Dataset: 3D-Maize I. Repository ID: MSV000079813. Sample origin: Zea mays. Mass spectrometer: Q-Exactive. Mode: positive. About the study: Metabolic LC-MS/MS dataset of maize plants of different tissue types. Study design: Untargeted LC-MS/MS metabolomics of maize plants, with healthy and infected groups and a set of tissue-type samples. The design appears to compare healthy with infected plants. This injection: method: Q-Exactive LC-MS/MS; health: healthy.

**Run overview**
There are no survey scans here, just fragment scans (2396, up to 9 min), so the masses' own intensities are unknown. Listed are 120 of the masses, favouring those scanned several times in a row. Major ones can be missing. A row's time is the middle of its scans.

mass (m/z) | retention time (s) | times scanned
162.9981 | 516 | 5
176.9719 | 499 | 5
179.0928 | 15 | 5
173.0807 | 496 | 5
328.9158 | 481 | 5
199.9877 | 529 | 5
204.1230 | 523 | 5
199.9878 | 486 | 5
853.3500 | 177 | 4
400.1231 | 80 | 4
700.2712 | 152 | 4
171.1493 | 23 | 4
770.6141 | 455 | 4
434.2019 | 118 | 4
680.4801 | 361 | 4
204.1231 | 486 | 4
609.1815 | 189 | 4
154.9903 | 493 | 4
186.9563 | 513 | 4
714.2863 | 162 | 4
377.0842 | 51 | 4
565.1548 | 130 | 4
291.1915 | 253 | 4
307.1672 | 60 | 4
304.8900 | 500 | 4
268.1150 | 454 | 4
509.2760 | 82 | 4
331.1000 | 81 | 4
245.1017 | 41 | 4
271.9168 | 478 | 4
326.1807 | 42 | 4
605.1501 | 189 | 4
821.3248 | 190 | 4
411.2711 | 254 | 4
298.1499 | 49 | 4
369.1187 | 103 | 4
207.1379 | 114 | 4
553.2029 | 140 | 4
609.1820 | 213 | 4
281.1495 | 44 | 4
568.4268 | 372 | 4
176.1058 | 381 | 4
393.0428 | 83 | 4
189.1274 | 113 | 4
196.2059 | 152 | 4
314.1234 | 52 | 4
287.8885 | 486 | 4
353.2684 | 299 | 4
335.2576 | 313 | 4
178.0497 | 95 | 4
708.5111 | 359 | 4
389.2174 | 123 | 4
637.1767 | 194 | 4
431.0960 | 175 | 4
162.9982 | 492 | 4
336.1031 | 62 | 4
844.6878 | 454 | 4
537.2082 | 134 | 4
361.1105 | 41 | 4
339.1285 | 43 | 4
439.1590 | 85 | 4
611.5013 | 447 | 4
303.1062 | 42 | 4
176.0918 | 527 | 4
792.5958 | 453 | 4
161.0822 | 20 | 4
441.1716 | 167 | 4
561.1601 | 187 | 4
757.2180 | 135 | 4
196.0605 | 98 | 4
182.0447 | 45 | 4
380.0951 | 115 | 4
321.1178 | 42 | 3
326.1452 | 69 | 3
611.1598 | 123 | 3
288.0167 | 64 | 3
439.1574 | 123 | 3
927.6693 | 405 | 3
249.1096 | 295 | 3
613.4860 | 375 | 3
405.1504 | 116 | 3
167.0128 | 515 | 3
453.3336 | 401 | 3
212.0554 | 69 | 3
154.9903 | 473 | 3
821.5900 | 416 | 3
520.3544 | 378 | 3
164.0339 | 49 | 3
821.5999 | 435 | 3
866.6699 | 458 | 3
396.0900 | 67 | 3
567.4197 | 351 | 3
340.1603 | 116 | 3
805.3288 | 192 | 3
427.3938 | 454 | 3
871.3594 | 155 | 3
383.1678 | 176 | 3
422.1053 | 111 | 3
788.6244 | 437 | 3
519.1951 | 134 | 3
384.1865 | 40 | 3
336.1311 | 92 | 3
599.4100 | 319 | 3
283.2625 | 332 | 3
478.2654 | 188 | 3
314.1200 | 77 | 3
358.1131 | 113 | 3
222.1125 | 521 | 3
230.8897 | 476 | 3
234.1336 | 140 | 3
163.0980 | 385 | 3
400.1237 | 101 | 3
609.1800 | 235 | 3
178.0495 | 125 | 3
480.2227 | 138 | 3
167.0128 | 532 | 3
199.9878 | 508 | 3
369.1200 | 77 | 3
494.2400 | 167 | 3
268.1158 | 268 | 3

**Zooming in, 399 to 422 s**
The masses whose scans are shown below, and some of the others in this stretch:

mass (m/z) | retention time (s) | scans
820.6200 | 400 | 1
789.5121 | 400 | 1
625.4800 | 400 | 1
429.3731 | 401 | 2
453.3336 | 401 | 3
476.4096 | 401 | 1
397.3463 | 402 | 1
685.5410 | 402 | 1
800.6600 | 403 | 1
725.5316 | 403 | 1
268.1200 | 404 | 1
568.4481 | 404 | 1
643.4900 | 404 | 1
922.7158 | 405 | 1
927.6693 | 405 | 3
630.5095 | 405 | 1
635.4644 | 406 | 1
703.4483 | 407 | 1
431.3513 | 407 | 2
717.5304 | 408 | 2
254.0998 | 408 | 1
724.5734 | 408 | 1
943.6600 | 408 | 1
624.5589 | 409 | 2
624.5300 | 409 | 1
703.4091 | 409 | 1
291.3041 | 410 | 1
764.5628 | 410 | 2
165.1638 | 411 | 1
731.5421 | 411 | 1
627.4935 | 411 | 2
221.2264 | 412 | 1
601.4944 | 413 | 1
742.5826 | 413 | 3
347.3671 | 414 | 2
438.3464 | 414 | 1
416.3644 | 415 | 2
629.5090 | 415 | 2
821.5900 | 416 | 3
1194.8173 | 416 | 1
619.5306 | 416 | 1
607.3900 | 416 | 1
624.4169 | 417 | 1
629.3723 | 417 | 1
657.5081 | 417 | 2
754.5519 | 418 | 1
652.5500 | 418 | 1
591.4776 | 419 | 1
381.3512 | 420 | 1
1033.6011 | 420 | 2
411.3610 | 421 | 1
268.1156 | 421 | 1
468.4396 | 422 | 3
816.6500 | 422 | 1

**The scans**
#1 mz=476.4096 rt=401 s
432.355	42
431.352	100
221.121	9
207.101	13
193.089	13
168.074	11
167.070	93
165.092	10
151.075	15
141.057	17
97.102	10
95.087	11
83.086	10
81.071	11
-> Mass differences fit C2H7N to 431.352. Small ions: 97.102 C7H13+, 83.086 C6H11+.

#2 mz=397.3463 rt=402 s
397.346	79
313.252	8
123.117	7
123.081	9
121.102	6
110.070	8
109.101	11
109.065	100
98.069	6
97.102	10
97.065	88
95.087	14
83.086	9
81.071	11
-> Ion C28H45O+, likely [M+H]+ of C28H44O; structure open. Class: Steroids and steroid derivatives.
Peak assignments: 83.086 = C6H11+; 97.065 = C6H9O+; 97.102 = C7H13+; 109.065 = C7H9O+; 109.101 = C8H13+; 121.102 = C9H13+; 123.081 = C8H11O+; 123.117 = C9H15+; 313.252 = C22H33O+; 397.346 = C28H45O+ precursor

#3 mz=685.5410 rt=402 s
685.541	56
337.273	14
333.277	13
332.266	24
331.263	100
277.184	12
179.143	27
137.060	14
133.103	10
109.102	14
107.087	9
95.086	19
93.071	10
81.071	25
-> Small ions: 109.102 C8H13+, 95.086 C7H11+, 81.071 C6H9+.

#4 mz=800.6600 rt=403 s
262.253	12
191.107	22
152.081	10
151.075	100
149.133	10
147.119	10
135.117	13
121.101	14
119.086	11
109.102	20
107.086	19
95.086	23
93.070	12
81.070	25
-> Small ions: 149.133 C11H17+, 135.117 C10H15+, 121.101 C9H13+, 119.086 C9H11+, 109.102 C8H13+, 107.086 C8H11+, 95.086 C7H11+, 93.070 C7H9+, 81.070 C6H9+.

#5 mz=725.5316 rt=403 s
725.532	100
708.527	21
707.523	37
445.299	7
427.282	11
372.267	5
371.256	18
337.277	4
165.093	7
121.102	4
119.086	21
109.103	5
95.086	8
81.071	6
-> Mass differences fit H2O to 707.523. Small ions: 121.102 C9H13+, 119.086 C9H11+, 95.086 C7H11+.

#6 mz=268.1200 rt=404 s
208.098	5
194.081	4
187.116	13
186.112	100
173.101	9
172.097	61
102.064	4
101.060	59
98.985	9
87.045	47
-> Small ions: 101.060 C5H9O2+, 87.045 C4H7O2+.

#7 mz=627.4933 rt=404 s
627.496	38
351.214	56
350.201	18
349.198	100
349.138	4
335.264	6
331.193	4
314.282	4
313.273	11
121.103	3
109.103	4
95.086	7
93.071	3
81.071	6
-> Ion formula probably C38H68NaO5+.
Peak assignments: 95.086 = C7H11+; 313.273 = C19H37O3+; 349.198 = C18H30NaO5+; 351.214 = C18H32NaO5+; 627.496 = C38H68NaO5+ precursor

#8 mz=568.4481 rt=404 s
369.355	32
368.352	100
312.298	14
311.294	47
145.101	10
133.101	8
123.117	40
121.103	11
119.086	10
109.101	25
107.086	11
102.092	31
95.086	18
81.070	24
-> Small ions: 145.101 C11H13+, 133.101 C10H13+, 123.117 C9H15+, 119.086 C9H11+, 109.101 C8H13+, 107.086 C8H11+, 102.092 C5H12NO+, 95.086 C7H11+, 81.070 C6H9+.

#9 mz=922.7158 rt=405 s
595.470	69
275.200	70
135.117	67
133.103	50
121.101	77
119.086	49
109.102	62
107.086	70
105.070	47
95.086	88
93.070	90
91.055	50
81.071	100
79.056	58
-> Small ions: 135.117 C10H15+, 121.101 C9H13+, 119.086 C9H11+, 109.102 C8H13+, 107.086 C8H11+, 105.070 C8H9+, 95.086 C7H11+, 93.070 C7H9+, 91.055 C7H7+.

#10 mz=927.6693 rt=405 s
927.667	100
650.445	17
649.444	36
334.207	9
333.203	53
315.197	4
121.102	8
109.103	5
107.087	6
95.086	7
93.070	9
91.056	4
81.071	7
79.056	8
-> Ion formula probably C57H92NaO8+.
Peak assignments: 81.071 = C6H9+; 93.070 = C7H9+; 95.086 = C7H11+; 121.102 = C9H13+; 315.197 = C20H27O3+; 333.203 = C18H30NaO4+; 649.444 = C39H62NaO6+; 927.667 = C57H92NaO8+ precursor

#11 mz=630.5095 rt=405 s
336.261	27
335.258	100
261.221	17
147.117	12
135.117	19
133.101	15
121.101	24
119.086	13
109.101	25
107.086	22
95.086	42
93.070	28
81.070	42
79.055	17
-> Level 3: DG 18:3_18:3 | C39H64O5 | [M+NH4]+.
Peak assignments: 79.055 = C6H7+; 81.070 = C6H9+; 93.070 = C7H9+; 95.086 = C7H11+; 107.086 = C8H11+; 109.101 = C8H13+; 119.086 = C9H11+; 121.101 = C9H13+; 133.101 = C10H13+; 135.117 = C10H15+; 147.117 = C11H15+; 261.221 = C18H29O+; 335.258 = C21H35O3+

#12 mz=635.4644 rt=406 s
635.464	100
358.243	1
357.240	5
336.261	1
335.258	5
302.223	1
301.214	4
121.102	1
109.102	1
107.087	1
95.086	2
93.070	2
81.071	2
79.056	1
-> Comes out with scan 11, and the two masses fit one molecule, C39H64O5, as [M+NH4]+ there and [M+Na]+ here. So this ion is probably C39H64NaO5+.
Peak assignments: 81.071 = C6H9+; 93.070 = C7H9+; 95.086 = C7H11+; 109.102 = C8H13+; 121.102 = C9H13+; 301.214 = C18H30NaO2+; 357.240 = C21H34NaO3+; 635.464 = C39H64NaO5+ precursor

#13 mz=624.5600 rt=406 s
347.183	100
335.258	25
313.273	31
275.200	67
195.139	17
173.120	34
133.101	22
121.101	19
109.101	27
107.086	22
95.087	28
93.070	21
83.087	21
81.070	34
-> Small ions: 133.101 C10H13+, 121.101 C9H13+, 109.101 C8H13+, 107.086 C8H11+, 93.070 C7H9+, 81.070 C6H9+.

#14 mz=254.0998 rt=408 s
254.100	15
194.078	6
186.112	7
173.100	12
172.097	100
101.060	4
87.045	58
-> Tentatively 2-[acetyl(2-acetyloxyethyl)amino]ethyl acetate, CC(=O)OCCN(CCOC(C)=O)C(C)=O (C10H17NO5, [M+Na]+). Class: Carboxylic acids and derivatives.
Chance of each structure for C10H17NO5 [M+Na]+: 2-[acetyl(2-acetyloxyethyl)amino]ethyl acetate, CC(=O)OCCN(CCOC(C)=O)C(C)=O 0.65; none of these 0.35
Peak assignments: 87.045 = C4H7O2+; 101.060 = C5H9O2+; 172.097 = C8H14NO3+; 186.112 = C9H16NO3+; 194.078 = C8H13NNaO3+; 254.100 = C10H17NNaO5+ precursor

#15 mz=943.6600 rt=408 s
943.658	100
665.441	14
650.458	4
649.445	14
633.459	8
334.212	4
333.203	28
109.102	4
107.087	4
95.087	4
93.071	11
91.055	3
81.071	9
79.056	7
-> Unassigned.

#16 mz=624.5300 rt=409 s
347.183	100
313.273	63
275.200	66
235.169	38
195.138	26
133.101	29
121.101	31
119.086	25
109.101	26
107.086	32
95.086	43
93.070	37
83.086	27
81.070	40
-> Small ions: 133.101 C10H13+, 121.101 C9H13+, 119.086 C9H11+, 109.101 C8H13+, 107.086 C8H11+, 95.086 C7H11+, 93.070 C7H9+, 83.086 C6H11+, 81.070 C6H9+.

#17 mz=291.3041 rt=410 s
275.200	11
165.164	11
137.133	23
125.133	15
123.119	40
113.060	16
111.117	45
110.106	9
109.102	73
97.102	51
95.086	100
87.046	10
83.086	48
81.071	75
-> Composition C21H39+; not identified further.
Peak assignments: 81.071 = C6H9+; 83.086 = C6H11+; 95.086 = C7H11+; 97.102 = C7H13+; 109.102 = C8H13+; 111.117 = C8H15+; 125.133 = C9H17+; 137.133 = C10H17+; 165.164 = C12H21+

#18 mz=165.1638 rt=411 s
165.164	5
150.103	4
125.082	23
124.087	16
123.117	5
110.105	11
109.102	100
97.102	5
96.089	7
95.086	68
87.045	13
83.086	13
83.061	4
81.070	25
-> Composition C12H21+; not identified further.
Peak assignments: 81.070 = C6H9+; 83.086 = C6H11+; 95.086 = C7H11+; 97.102 = C7H13+; 109.102 = C8H13+; 123.117 = C9H15+; 165.164 = C12H21+ precursor

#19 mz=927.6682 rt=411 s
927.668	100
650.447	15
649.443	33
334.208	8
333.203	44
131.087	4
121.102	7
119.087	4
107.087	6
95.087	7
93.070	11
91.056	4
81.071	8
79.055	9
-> Ion formula probably C57H92NaO8+.
Peak assignments: 79.055 = C6H7+; 81.071 = C6H9+; 93.070 = C7H9+; 121.102 = C9H13+; 333.203 = C18H30NaO4+; 649.443 = C39H62NaO6+; 927.668 = C57H92NaO8+ precursor

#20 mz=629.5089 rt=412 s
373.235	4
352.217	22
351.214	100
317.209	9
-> Formula candidates: C35H69N2O7+, score 0.43.

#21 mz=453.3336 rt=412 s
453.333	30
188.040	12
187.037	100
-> Ion formula probably C28H46NaO3+.
Chance of each structure for C28H46O3 [M+Na]+: Cc1c(O)cc2c(c1C=O)OC(C)(CCCC(C)CCCC(C)CCCC(C)C)CC2 0.11; Cc1cc(O)c(C=O)c2c1OC(C)(CCCC(C)CCCC(C)CCCC(C)C)CC2 0.10; CC(=O)c1c(O)ccc2c1OC(C)(CCCC(C)CCCC(C)CCCC(C)C)CC2 0.06; CC(=O)c1cc2c(cc1O)OC(C)(CCCC(C)CCCC(C)CCCC(C)C)CC2 0.04; none of these 0.69
Peak assignments: 187.037 = C9H8NaO3+; 453.333 = C28H46NaO3+ precursor

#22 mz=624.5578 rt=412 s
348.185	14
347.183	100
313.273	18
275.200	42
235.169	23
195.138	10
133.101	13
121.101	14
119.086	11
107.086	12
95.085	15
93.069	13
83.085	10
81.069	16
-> Small ions: 133.101 C10H13+, 121.101 C9H13+, 119.086 C9H11+, 107.086 C8H11+, 93.069 C7H9+, 83.085 C6H11+, 81.069 C6H9+.

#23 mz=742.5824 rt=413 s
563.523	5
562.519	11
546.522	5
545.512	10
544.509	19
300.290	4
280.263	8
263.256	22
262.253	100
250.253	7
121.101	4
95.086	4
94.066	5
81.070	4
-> [M+H]+ of HexCer 36:2;O3, C42H79NO9.
Peak assignments: 81.070 = C6H9+; 94.066 = C6H8N+; 95.086 = C7H11+; 121.101 = C9H13+; 250.253 = C17H32N+; 262.253 = C18H32N+; 280.263 = C18H34NO+; 300.290 = C18H38NO2+; 544.509 = C36H66NO2+; 545.512 = C33H69O5+; 562.519 = C36H68NO3+

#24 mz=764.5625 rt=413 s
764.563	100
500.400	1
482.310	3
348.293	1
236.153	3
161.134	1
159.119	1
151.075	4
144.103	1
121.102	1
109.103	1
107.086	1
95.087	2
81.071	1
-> Elutes with scan 23, and together they fit one molecule, C42H79NO9, as [M+H]+ there and [M+Na]+ here. Likely the lipid HexCer 36:2;O3 (C42H79NO9, [M+Na]+). This scan alone may not settle the call.
Peak assignments: 107.086 = C8H11+; 121.102 = C9H13+; 144.103 = C7H14NO2+; 151.075 = C9H11O2+; 161.134 = C12H17+; 764.563 = C42H79NNaO9+ precursor

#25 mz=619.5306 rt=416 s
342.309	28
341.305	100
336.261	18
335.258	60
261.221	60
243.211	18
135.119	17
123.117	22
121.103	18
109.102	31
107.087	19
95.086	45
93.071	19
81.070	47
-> Ion C39H71O5+, likely [M+H]+ of C39H70O5; structure open. Class: Glycerolipids.
Peak assignments: 81.070 = C6H9+; 95.086 = C7H11+; 109.102 = C8H13+; 123.117 = C9H15+; 243.211 = C18H27+; 261.221 = C18H29O+; 335.258 = C21H35O3+; 341.305 = C21H41O3+

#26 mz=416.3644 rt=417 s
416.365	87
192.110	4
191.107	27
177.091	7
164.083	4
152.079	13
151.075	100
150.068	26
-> Formula candidates: C24H51NO2P+, score 0.11.

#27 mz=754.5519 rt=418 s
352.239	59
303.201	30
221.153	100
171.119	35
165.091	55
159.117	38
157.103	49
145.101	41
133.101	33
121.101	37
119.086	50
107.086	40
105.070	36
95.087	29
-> Small ions: 159.117 C12H15+, 145.101 C11H13+, 133.101 C10H13+, 121.101 C9H13+, 119.086 C9H11+, 107.086 C8H11+, 105.070 C8H9+.

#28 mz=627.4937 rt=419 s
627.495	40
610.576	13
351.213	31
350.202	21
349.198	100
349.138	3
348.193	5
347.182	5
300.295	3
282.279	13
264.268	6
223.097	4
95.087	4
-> Formula candidates: C35H67N2O7+, score 0.24.

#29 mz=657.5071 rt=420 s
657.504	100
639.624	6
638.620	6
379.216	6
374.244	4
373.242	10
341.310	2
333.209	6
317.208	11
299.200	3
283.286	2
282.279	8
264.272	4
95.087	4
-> Ion formula probably C39H70NaO6+. This scan alone may not settle the call.

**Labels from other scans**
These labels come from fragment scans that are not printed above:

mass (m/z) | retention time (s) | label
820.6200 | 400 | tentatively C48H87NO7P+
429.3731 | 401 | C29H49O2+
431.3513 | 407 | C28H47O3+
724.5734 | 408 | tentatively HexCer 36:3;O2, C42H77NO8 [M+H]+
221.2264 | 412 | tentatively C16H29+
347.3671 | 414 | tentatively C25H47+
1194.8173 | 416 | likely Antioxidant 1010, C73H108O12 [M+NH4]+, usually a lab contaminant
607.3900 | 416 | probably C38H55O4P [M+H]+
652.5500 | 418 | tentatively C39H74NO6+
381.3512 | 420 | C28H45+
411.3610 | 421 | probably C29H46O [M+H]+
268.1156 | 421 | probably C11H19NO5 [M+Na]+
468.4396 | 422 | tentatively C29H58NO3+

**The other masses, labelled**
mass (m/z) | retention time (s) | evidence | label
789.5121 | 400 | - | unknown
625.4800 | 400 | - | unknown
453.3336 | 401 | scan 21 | tentatively C28H46NaO3+
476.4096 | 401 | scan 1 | unknown
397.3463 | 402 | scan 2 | probably C28H44O [M+H]+
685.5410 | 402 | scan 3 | unknown
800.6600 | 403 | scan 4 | unknown
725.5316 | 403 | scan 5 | unknown
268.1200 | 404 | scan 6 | unknown
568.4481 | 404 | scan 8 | unknown
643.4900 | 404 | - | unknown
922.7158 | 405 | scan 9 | unknown
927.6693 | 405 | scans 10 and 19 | tentatively C57H92NaO8+
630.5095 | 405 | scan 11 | DG 18:3_18:3, C39H64O5 [M+NH4]+
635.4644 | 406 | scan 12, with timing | probably [M+Na]+ of the molecule that gives 630.5095 (DG 18:3_18:3)
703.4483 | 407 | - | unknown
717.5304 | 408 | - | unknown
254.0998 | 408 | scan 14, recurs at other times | tentatively 2-[acetyl(2-acetyloxyethyl)amino]ethyl acetate, C10H17NO5 [M+Na]+, usually a lab contaminant (perhaps background, or a peak's tail)
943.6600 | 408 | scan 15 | unknown
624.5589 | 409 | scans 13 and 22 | unknown
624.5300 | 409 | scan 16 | unknown
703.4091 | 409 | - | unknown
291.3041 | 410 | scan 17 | C21H39+
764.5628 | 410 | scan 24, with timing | probably [M+Na]+ of the molecule that gives 742.5826 (HexCer 36:2;O3)
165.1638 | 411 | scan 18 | C12H21+
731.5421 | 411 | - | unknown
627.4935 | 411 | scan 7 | tentatively C38H68NaO5+
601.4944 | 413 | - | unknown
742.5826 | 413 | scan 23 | HexCer 36:2;O3, C42H79NO9 [M+H]+
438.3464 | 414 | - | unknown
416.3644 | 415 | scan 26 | unknown
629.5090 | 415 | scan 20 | unknown
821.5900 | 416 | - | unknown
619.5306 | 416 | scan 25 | probably C39H70O5 [M+H]+
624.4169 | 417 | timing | probably [M+NH4]+ of the molecule that gives 607.3900 (C38H55O4P)
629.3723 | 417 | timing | probably [M+Na]+ of the molecule that gives 607.3900 (C38H55O4P)
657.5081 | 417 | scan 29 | tentatively C39H70NaO6+
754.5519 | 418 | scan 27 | unknown
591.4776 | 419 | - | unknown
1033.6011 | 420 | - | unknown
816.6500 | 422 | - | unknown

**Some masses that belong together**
- At 405 s, 2 masses probably come from one molecule, DG 18:3_18:3 (C39H64O5): 630.5095 [M+NH4]+ and 635.4644 [M+Na]+.
- At 413 s, 2 masses probably come from one molecule, HexCer 36:2;O3 (C42H79NO9): 742.5826 [M+H]+ and 764.5628 [M+Na]+.
- At 416 s, 3 masses probably come from one molecule, C38H55O4P: 607.3900 [M+H]+, 629.3723 [M+Na]+ and 624.4169 [M+NH4]+.